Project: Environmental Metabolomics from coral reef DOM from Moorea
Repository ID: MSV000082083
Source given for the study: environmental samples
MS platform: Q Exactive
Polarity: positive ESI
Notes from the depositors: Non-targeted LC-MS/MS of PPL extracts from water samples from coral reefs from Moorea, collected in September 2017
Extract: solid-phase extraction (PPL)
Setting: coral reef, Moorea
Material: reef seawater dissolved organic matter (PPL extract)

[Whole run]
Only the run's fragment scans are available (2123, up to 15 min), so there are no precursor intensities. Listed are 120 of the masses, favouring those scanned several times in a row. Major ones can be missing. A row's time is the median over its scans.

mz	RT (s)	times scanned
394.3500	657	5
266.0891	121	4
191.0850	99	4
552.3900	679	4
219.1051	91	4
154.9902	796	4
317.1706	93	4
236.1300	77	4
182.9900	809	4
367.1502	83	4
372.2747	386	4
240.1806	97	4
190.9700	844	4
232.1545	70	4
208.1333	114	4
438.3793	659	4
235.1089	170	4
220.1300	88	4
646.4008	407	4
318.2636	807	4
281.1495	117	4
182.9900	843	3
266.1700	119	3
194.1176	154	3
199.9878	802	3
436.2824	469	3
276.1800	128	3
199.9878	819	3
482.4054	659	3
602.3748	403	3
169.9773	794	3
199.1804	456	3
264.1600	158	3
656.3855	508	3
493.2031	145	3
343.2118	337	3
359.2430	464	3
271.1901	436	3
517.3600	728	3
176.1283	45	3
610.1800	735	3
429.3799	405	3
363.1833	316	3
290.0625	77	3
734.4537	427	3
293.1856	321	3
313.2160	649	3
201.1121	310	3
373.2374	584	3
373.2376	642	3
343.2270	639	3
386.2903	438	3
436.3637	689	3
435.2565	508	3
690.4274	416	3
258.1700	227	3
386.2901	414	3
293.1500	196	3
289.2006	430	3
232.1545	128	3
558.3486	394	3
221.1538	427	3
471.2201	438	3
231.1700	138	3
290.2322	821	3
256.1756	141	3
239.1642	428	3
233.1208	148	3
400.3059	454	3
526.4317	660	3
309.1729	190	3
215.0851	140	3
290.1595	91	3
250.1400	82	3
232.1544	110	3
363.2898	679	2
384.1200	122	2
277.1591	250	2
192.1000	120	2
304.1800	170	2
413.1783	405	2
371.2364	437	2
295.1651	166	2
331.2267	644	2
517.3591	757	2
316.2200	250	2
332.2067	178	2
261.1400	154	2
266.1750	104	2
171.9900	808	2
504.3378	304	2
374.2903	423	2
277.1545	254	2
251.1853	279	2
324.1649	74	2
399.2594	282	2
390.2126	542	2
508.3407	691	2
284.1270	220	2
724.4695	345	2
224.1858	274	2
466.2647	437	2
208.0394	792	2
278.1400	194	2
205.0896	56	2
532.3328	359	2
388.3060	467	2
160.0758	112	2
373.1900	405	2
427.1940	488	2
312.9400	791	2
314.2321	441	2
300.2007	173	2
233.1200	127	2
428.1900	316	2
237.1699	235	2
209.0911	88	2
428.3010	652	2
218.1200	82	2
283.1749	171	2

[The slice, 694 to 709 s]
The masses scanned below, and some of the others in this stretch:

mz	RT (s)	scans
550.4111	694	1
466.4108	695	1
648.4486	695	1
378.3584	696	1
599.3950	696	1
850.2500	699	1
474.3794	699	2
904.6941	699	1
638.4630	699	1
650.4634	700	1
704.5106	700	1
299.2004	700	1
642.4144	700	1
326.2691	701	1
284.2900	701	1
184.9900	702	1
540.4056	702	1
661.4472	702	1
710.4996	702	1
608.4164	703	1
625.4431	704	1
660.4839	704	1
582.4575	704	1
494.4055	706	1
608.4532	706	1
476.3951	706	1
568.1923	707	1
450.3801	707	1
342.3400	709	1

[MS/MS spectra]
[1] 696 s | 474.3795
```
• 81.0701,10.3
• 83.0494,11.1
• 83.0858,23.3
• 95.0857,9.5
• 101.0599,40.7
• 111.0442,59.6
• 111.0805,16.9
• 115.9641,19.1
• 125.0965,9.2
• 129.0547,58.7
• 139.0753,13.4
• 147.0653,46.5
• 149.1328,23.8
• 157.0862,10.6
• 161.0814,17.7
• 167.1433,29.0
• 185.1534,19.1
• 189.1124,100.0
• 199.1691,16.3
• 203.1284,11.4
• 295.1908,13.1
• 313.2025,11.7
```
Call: Tentatively 6-(2-octadecanoyloxyethoxy)-6-oxohexanoic acid, CCCCCCCCCCCCCCCCCC(=O)OCCOC(=O)CCCCC(=O)O or a related isomer (C26H48O6, [M+NH4]+). Estimated probability 0.50. Class: Fatty Acyls.
Assigned peaks:
- 203.1284 = C10H19O4+
- 199.1691 = C12H23O2+
- 189.1124 = C9H17O4+
- 185.1534 = C11H21O2+
- 167.1433 = C11H19O+
- 161.0814 = C7H13O4+
- 157.0862 = C8H13O3+
- 149.1328 = C11H17+
- 147.0653 = C6H11O4+
- 139.0753 = C8H11O2+
- 129.0547 = C6H9O3+
- 125.0965 = C8H13O+
- 111.0805 = C7H11O+
- 111.0442 = C6H7O2+
- 101.0599 = C5H9O2+
- 95.0857 = C7H11+
- 83.0858 = C6H11+
- 83.0494 = C5H7O+
- 81.0701 = C6H9+

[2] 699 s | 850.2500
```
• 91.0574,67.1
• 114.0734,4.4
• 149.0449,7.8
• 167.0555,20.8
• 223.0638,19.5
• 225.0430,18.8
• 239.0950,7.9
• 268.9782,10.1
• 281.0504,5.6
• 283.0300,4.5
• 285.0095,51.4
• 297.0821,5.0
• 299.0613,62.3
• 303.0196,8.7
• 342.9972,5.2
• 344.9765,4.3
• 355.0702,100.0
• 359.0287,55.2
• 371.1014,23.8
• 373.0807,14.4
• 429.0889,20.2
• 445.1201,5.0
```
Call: Likely siloxane background ion. Estimated probability 0.95.

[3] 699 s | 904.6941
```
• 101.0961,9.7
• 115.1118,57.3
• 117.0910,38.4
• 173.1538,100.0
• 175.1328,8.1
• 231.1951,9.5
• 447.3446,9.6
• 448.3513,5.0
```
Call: Ion formula probably C46H98NO15+. Estimated probability 0.66.
Assigned peaks:
- 231.1951 = C13H27O3+
- 175.1328 = C9H19O3+
- 173.1538 = C10H21O2+
- 117.0910 = C6H13O2+
- 115.1118 = C7H15O+
- 101.0961 = C6H13O+
Candidates for C46H94O15 [M+NH4]+, with the chance of each:
- 0.43 CCCCOCC(C)OCC(C)OCC(C)OCC(C)OCC(C)OCC(C)OCC(C)OCC(C)OCC(C)OCC(C)OCC(C)OCC(C)OCC(C)OCC(C)O
- 0.09 CCCCOC(C)COC(C)COC(C)COC(C)COC(C)COC(C)COC(C)COC(C)COC(C)COC(C)COC(C)COC(C)COC(C)COC(C)CO
- 0.48 not listed

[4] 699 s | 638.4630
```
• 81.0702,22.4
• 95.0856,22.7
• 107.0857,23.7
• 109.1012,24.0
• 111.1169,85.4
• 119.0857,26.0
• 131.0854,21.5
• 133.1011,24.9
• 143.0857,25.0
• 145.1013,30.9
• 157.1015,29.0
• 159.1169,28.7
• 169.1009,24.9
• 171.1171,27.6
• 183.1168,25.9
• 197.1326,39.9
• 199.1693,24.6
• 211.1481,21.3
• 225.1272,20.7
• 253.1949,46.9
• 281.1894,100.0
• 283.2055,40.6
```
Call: Ion formula probably C36H64NO8+. Estimated probability 0.60.
Assigned peaks:
- 283.2055 = C20H27O+
- 281.1894 = C20H25O+
- 253.1949 = C19H25+
- 225.1272 = C16H17O+
- 211.1481 = C16H19+
- 199.1693 = C12H23O2+
- 197.1326 = C15H17+
- 183.1168 = C14H15+
- 171.1171 = C13H15+
- 169.1009 = C13H13+
- 159.1169 = C12H15+
- 157.1015 = C12H13+
- 145.1013 = C11H13+
- 143.0857 = C11H11+
- 133.1011 = C10H13+
- 131.0854 = C10H11+
- 119.0857 = C9H11+
- 111.1169 = C8H15+
- 109.1012 = C8H13+
- 107.0857 = C8H11+
- 95.0856 = C7H11+
- 81.0702 = C6H9+

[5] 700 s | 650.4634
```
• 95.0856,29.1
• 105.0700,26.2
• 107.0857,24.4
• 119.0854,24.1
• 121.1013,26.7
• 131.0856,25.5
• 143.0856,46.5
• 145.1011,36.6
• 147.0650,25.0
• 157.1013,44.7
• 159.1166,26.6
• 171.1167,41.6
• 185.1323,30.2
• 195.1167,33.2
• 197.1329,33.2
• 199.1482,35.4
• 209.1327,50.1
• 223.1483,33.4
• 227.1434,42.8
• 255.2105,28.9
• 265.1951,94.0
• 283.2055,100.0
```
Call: C37H64NO8+; most likely C37H60O8 as [M+NH4]+. No structure assigned. Estimated probability 0.95.
Assigned peaks:
- 283.2055 = C20H27O+
- 265.1951 = C20H25+
- 255.2105 = C19H27+
- 227.1434 = C16H19O+
- 223.1483 = C17H19+
- 209.1327 = C16H17+
- 199.1482 = C15H19+
- 197.1329 = C15H17+
- 195.1167 = C15H15+
- 185.1323 = C14H17+
- 171.1167 = C13H15+
- 159.1166 = C12H15+
- 157.1013 = C12H13+
- 147.0650 = C6H11O4+
- 145.1011 = C11H13+
- 143.0856 = C11H11+
- 131.0856 = C10H11+
- 121.1013 = C9H13+
- 119.0854 = C9H11+
- 107.0857 = C8H11+
- 105.0700 = C8H9+
- 95.0856 = C7H11+

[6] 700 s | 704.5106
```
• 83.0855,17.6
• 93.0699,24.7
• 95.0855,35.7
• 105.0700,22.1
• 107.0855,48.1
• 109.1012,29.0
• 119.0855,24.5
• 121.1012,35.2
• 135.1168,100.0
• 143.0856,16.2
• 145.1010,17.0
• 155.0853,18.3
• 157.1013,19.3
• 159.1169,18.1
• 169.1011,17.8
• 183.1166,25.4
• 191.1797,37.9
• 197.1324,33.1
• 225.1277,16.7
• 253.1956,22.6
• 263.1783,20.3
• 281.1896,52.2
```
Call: C41H70NO8+; most likely C41H66O8 as [M+NH4]+. No structure assigned. Estimated probability 0.97.
Assigned peaks:
- 281.1896 = C20H25O+
- 253.1956 = C19H25+
- 225.1277 = C16H17O+
- 197.1324 = C15H17+
- 191.1797 = C14H23+
- 183.1166 = C14H15+
- 169.1011 = C13H13+
- 159.1169 = C12H15+
- 157.1013 = C12H13+
- 155.0853 = C12H11+
- 145.1010 = C11H13+
- 143.0856 = C11H11+
- 135.1168 = C10H15+
- 121.1012 = C9H13+
- 119.0855 = C9H11+
- 109.1012 = C8H13+
- 107.0855 = C8H11+
- 105.0700 = C8H9+
- 95.0855 = C7H11+
- 93.0699 = C7H9+
- 83.0855 = C6H11+

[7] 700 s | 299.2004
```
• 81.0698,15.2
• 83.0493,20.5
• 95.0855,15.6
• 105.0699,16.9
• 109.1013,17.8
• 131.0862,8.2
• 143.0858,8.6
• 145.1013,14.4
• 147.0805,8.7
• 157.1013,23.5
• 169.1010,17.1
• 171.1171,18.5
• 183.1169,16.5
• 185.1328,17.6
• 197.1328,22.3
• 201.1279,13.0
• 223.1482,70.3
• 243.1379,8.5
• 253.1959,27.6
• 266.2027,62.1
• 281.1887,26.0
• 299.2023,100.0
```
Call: Ion formula C20H27O2+; adduct and structure open. Estimated probability 0.99.
Assigned peaks:
- 299.2023 = C20H27O2+ (precursor)
- 253.1959 = C19H25+ (loss of CH2O2)
- 243.1379 = C16H19O2+ (loss of C4H8)
- 223.1482 = C17H19+ (loss of C3H8O2)
- 201.1279 = C14H17O+ (loss of C6H10O)
- 197.1328 = C15H17+
- 185.1328 = C14H17+
- 183.1169 = C14H15+
- 171.1171 = C13H15+
- 169.1010 = C13H13+
- 157.1013 = C12H13+
- 147.0805 = C10H11O+
- 145.1013 = C11H13+
- 143.0858 = C11H11+
- 131.0862 = C10H11+
- 109.1013 = C8H13+
- 105.0699 = C8H9+
- 95.0855 = C7H11+
- 83.0493 = C5H7O+
- 81.0698 = C6H9+

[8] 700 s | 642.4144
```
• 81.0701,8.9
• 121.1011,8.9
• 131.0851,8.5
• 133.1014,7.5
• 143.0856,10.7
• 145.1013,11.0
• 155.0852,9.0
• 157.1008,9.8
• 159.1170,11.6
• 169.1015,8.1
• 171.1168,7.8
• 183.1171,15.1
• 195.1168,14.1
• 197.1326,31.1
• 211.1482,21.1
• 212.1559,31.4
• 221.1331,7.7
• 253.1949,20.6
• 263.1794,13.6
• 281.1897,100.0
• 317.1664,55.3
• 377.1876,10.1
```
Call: Low-mass fragments fit 171.1168 C13H15+, 169.1015 C13H13+, 159.1170 C12H15+, 157.1008 C12H13+, 155.0852 C12H11+, 145.1013 C11H13+, 143.0856 C11H11+, 133.1014 C10H13+, 131.0851 C10H11+, 121.1011 C9H13+, 81.0701 C6H9+.

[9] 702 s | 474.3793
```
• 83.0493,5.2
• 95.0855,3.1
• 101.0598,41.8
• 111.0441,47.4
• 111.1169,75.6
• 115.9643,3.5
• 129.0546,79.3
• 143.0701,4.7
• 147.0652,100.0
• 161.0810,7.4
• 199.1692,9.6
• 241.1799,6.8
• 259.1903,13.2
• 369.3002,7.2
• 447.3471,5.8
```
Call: C26H52NO6+; most likely C26H48O6 as [M+NH4]+. No structure assigned. Estimated probability 0.83. Class: Fatty Acyls.
Assigned peaks:
- 369.3002 = C22H41O4+
- 259.1903 = C14H27O4+
- 241.1799 = C14H25O3+
- 199.1692 = C12H23O2+
- 161.0810 = C7H13O4+
- 147.0652 = C6H11O4+
- 143.0701 = C7H11O3+
- 129.0546 = C6H9O3+
- 111.1169 = C8H15+
- 111.0441 = C6H7O2+
- 101.0598 = C5H9O2+
- 83.0493 = C5H7O+

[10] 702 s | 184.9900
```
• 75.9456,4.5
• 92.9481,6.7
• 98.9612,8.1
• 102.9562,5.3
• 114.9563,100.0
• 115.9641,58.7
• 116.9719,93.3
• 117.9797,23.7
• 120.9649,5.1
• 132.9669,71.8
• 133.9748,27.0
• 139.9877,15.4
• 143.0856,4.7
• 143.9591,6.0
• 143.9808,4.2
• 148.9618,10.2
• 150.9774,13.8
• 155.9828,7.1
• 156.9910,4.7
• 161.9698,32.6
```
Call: Likely inorganic or metal-containing ion. Estimated probability 0.80.

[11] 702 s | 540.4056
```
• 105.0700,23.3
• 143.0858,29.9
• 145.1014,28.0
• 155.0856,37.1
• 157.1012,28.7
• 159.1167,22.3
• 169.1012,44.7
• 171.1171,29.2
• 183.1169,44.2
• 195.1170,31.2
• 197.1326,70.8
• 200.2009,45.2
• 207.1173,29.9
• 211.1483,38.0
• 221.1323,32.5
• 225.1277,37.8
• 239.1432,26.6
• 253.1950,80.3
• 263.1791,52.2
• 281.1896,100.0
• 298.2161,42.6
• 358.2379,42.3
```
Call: Ion formula probably C34H54NO4+. Estimated probability 0.56.
Assigned peaks:
- 358.2379 = C22H32NO3+
- 298.2161 = C20H28NO+
- 281.1896 = C20H25O+
- 263.1791 = C20H23+
- 253.1950 = C19H25+
- 239.1432 = C17H19O+
- 225.1277 = C16H17O+
- 221.1323 = C17H17+
- 211.1483 = C16H19+
- 207.1173 = C16H15+
- 200.2009 = C12H26NO+
- 197.1326 = C15H17+
- 195.1170 = C15H15+
- 183.1169 = C14H15+
- 171.1171 = C13H15+
- 169.1012 = C13H13+
- 159.1167 = C12H15+
- 157.1012 = C12H13+
- 155.0856 = C12H11+
- 145.1014 = C11H13+
- 143.0858 = C11H11+
- 105.0700 = C8H9+

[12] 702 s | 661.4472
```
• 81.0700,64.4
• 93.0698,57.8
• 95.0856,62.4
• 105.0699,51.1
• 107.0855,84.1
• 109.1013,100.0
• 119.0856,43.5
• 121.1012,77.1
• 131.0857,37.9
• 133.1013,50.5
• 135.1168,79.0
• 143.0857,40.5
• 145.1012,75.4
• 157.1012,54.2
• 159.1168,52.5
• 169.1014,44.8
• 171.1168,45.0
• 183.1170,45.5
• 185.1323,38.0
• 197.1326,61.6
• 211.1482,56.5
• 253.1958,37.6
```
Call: Ion formula probably C42H61O6+. Estimated probability 0.60.
Assigned peaks:
- 253.1958 = C19H25+
- 211.1482 = C16H19+
- 197.1326 = C15H17+
- 185.1323 = C14H17+
- 183.1170 = C14H15+
- 171.1168 = C13H15+
- 169.1014 = C13H13+
- 159.1168 = C12H15+
- 157.1012 = C12H13+
- 145.1012 = C11H13+
- 143.0857 = C11H11+
- 135.1168 = C10H15+
- 133.1013 = C10H13+
- 131.0857 = C10H11+
- 121.1012 = C9H13+
- 119.0856 = C9H11+
- 109.1013 = C8H13+
- 107.0855 = C8H11+
- 105.0699 = C8H9+
- 95.0856 = C7H11+
- 93.0698 = C7H9+
- 81.0700 = C6H9+

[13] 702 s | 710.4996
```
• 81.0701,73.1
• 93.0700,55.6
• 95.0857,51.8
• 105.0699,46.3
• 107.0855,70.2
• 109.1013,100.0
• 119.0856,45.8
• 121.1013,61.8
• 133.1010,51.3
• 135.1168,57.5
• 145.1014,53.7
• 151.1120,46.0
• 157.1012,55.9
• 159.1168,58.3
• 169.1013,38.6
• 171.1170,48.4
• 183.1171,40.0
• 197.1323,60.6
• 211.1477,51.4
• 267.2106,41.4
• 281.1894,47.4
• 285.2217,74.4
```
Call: Candidate ion formulas, none certain: C43H68NO7+ 0.69. Under C43H68NO7+: fragment formulas: 285.2217 C20H29O+, 281.1894 C20H25O+, 267.2106 C20H27+, 211.1477 C16H19+, 197.1323 C15H17+, 183.1171 C14H15+, 171.1170 C13H15+, 169.1013 C13H13+, 159.1168 C12H15+, 157.1012 C12H13+, 151.1120 C10H15O+, 145.1014 C11H13+, 135.1168 C10H15+, 133.1010 C10H13+, 121.1013 C9H13+, 119.0856 C9H11+, 109.1013 C8H13+, 107.0855 C8H11+, 105.0699 C8H9+, 95.0857 C7H11+, 93.0700 C7H9+, 81.0701 C6H9+.

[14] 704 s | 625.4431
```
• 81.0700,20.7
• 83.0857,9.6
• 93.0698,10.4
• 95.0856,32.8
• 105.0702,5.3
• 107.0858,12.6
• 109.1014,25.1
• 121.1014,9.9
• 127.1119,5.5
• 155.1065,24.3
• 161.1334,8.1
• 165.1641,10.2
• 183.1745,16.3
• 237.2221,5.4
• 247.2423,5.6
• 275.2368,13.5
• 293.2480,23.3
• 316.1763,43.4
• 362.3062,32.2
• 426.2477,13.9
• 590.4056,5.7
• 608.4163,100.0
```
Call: C34H61N2O8+; most likely C34H57NO8 as [M+NH4]+. No structure assigned. Estimated probability 0.77.
Assigned peaks:
- 608.4163 = C34H58NO8+ (loss of NH3)
- 590.4056 = C34H56NO7+ (loss of H2O + NH3)
- 426.2477 = C22H36NO7+
- 362.3062 = C23H40NO2+
- 316.1763 = C15H26NO6+
- 293.2480 = C19H33O2+
- 275.2368 = C19H31O+
- 247.2423 = C18H31+
- 237.2221 = C16H29O+
- 183.1745 = C12H23O+
- 165.1641 = C12H21+
- 161.1334 = C12H17+
- 155.1065 = C9H15O2+
- 127.1119 = C8H15O+
- 121.1014 = C9H13+
- 109.1014 = C8H13+
- 107.0858 = C8H11+
- 105.0702 = C8H9+
- 95.0856 = C7H11+
- 93.0698 = C7H9+
- 83.0857 = C6H11+
- 81.0700 = C6H9+

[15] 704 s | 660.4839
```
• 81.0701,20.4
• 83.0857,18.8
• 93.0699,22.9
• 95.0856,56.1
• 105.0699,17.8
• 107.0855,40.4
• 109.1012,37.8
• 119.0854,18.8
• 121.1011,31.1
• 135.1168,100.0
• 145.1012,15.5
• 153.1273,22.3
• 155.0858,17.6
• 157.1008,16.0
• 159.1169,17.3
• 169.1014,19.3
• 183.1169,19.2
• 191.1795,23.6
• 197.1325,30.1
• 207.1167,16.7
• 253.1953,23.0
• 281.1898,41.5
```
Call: Candidate ion formulas, none certain: C39H66NO7+ 0.82. Under C39H66NO7+: peaks explained: 281.1898 C20H25O+, 253.1953 C19H25+, 207.1167 C16H15+, 197.1325 C15H17+, 191.1795 C14H23+, 183.1169 C14H15+, 169.1014 C13H13+, 159.1169 C12H15+, 157.1008 C12H13+, 155.0858 C12H11+, 153.1273 C10H17O+, 145.1012 C11H13+, 135.1168 C10H15+, 121.1011 C9H13+, 119.0854 C9H11+, 109.1012 C8H13+, 107.0855 C8H11+, 105.0699 C8H9+, 95.0856 C7H11+, 93.0699 C7H9+, 83.0857 C6H11+, 81.0701 C6H9+.

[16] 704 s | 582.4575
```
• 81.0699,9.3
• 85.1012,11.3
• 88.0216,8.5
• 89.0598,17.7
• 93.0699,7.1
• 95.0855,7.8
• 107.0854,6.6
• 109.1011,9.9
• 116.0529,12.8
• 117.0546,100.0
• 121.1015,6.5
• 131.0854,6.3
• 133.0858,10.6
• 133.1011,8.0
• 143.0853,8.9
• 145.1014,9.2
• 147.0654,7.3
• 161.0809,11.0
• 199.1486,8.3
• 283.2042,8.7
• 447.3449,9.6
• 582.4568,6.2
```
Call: Tentatively CCCCCCCCCCCCCCCOCCOCCOCCOCCOCCOCCOCC(=O)OC or a related isomer (C30H60O9, [M+NH4]+). Estimated probability 0.66. Class: Carboxylic acids and derivatives. This scan alone may not settle the call.
Assigned peaks:
- 582.4568 = C30H64NO9+ (precursor)
- 199.1486 = C15H19+
- 161.0809 = C7H13O4+
- 147.0654 = C6H11O4+
- 145.1014 = C11H13+
- 143.0853 = C11H11+
- 133.1011 = C10H13+
- 133.0858 = C6H13O3+
- 131.0854 = C10H11+
- 121.1015 = C9H13+
- 117.0546 = C5H9O3+
- 109.1011 = C8H13+
- 107.0854 = C8H11+
- 95.0855 = C7H11+
- 93.0699 = C7H9+
- 89.0598 = C4H9O2+
- 85.1012 = C6H13+
- 81.0699 = C6H9+

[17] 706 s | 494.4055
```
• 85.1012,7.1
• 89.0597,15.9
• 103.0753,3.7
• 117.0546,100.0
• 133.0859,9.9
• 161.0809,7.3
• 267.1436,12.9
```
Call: Tentatively CCCCCCCCCCCCCCCOCCOCCOCCOCCOCC(=O)OC or a related isomer (C26H52O7, [M+NH4]+). Estimated probability 0.70. Class: Carboxylic acids and derivatives.
Assigned peaks:
- 267.1436 = C11H23O7+
- 161.0809 = C7H13O4+
- 117.0546 = C5H9O3+
- 85.1012 = C6H13+

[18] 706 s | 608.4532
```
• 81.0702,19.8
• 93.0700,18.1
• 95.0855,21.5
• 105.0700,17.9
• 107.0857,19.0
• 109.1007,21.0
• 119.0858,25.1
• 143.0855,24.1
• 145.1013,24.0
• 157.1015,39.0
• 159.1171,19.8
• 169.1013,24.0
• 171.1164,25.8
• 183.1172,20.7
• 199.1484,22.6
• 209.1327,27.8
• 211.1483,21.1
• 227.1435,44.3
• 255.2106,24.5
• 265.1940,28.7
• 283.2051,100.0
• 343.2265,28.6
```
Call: Candidate ion formulas, none certain: C35H62NO7+ 0.56. Under C35H62NO7+: fragment formulas: 283.2051 C20H27O+, 265.1940 C20H25+, 255.2106 C19H27+, 227.1435 C16H19O+, 211.1483 C16H19+, 209.1327 C16H17+, 199.1484 C15H19+, 183.1172 C14H15+, 171.1164 C13H15+, 169.1013 C13H13+, 159.1171 C12H15+, 157.1015 C12H13+, 145.1013 C11H13+, 143.0855 C11H11+, 119.0858 C9H11+, 109.1007 C8H13+, 107.0857 C8H11+, 105.0700 C8H9+, 95.0855 C7H11+, 93.0700 C7H9+, 81.0702 C6H9+.

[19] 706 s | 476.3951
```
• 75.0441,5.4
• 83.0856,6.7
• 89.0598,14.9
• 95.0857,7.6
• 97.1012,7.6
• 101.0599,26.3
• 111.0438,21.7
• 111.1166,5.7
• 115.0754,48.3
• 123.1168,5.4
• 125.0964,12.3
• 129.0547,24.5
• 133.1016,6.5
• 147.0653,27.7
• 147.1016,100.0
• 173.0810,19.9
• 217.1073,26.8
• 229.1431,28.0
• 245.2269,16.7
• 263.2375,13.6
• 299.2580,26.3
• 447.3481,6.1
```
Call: Ion formula probably C26H54NO6+. Estimated probability 0.63.
Assigned peaks:
- 299.2580 = C18H35O3+
- 245.2269 = C18H29+
- 229.1431 = C12H21O4+
- 217.1073 = C10H17O5+
- 173.0810 = C8H13O4+
- 147.1016 = C7H15O3+
- 147.0653 = C6H11O4+
- 133.1016 = C10H13+
- 129.0547 = C6H9O3+
- 125.0964 = C8H13O+
- 123.1168 = C9H15+
- 115.0754 = C6H11O2+
- 111.1166 = C8H15+
- 111.0438 = C6H7O2+
- 101.0599 = C5H9O2+
- 97.1012 = C7H13+
- 95.0857 = C7H11+
- 83.0856 = C6H11+
- 75.0441 = C3H7O2+

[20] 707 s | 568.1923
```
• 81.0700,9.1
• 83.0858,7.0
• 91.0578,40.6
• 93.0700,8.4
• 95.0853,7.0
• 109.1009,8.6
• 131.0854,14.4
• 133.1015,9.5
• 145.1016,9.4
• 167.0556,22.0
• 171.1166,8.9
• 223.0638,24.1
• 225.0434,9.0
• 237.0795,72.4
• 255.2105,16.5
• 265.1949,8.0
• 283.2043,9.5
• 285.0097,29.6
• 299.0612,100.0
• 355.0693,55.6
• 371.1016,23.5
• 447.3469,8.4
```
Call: Likely siloxane background ion. Estimated probability 0.95.

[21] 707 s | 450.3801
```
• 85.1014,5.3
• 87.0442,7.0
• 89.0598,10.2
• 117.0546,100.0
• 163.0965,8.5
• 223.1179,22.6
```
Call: [M+NH4]+ of C24H48O6; probably methyl 2-[2-[2-(2-pentadecoxyethoxy)ethoxy]ethoxy]acetate, CCCCCCCCCCCCCCCOCCOCCOCCOCC(=O)OC or a near isomer. Estimated probability 0.72. Class: Carboxylic acids and derivatives.
Assigned peaks:
- 223.1179 = C9H19O6+
- 163.0965 = C7H15O4+
- 117.0546 = C5H9O3+
- 87.0442 = C4H7O2+
- 85.1014 = C6H13+

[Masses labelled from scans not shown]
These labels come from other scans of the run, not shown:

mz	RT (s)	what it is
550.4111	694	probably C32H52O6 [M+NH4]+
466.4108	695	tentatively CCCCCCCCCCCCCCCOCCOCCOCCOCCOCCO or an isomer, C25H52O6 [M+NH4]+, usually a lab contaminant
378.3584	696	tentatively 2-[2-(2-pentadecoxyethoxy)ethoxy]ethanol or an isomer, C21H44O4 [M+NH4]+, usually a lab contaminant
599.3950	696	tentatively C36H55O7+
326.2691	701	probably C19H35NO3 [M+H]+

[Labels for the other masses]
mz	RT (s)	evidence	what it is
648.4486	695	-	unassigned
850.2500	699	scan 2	probably a siloxane background ion
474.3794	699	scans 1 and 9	tentatively 6-(2-octadecanoyloxyethoxy)-6-oxohexanoic acid or an isomer, C26H48O6 [M+NH4]+, usually a lab contaminant
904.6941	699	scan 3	tentatively C46H98NO15+
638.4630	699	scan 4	tentatively C36H64NO8+
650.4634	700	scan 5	probably C37H60O8 [M+NH4]+
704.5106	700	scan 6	probably C41H66O8 [M+NH4]+
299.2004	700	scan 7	C20H27O2+
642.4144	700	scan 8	unassigned
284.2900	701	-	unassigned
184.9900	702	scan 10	probably an inorganic or metal-containing ion
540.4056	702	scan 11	tentatively C34H54NO4+
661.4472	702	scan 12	tentatively C42H61O6+
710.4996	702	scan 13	unassigned
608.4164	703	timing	probably [M+H]+ of the molecule that gives 625.4431 (C34H57NO8)
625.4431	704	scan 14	probably C34H57NO8 [M+NH4]+
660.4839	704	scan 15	unassigned
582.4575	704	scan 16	tentatively CCCCCCCCCCCCCCCOCCOCCOCCOCCOCCOCCOCC(=O)OC or an isomer, C30H60O9 [M+NH4]+, usually a lab contaminant
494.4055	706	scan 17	tentatively CCCCCCCCCCCCCCCOCCOCCOCCOCCOCC(=O)OC or an isomer, C26H52O7 [M+NH4]+, usually a lab contaminant
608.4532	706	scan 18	unassigned
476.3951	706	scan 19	tentatively C26H54NO6+
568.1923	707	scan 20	probably a siloxane background ion
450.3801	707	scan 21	likely methyl 2-[2-[2-(2-pentadecoxyethoxy)ethoxy]ethoxy]acetate or an isomer, C24H48O6 [M+NH4]+, usually a lab contaminant
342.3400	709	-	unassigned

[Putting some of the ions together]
- At 704 s, 2 masses probably come from one molecule, C34H57NO8: 625.4431 [M+NH4]+ and 608.4164 [M+H]+.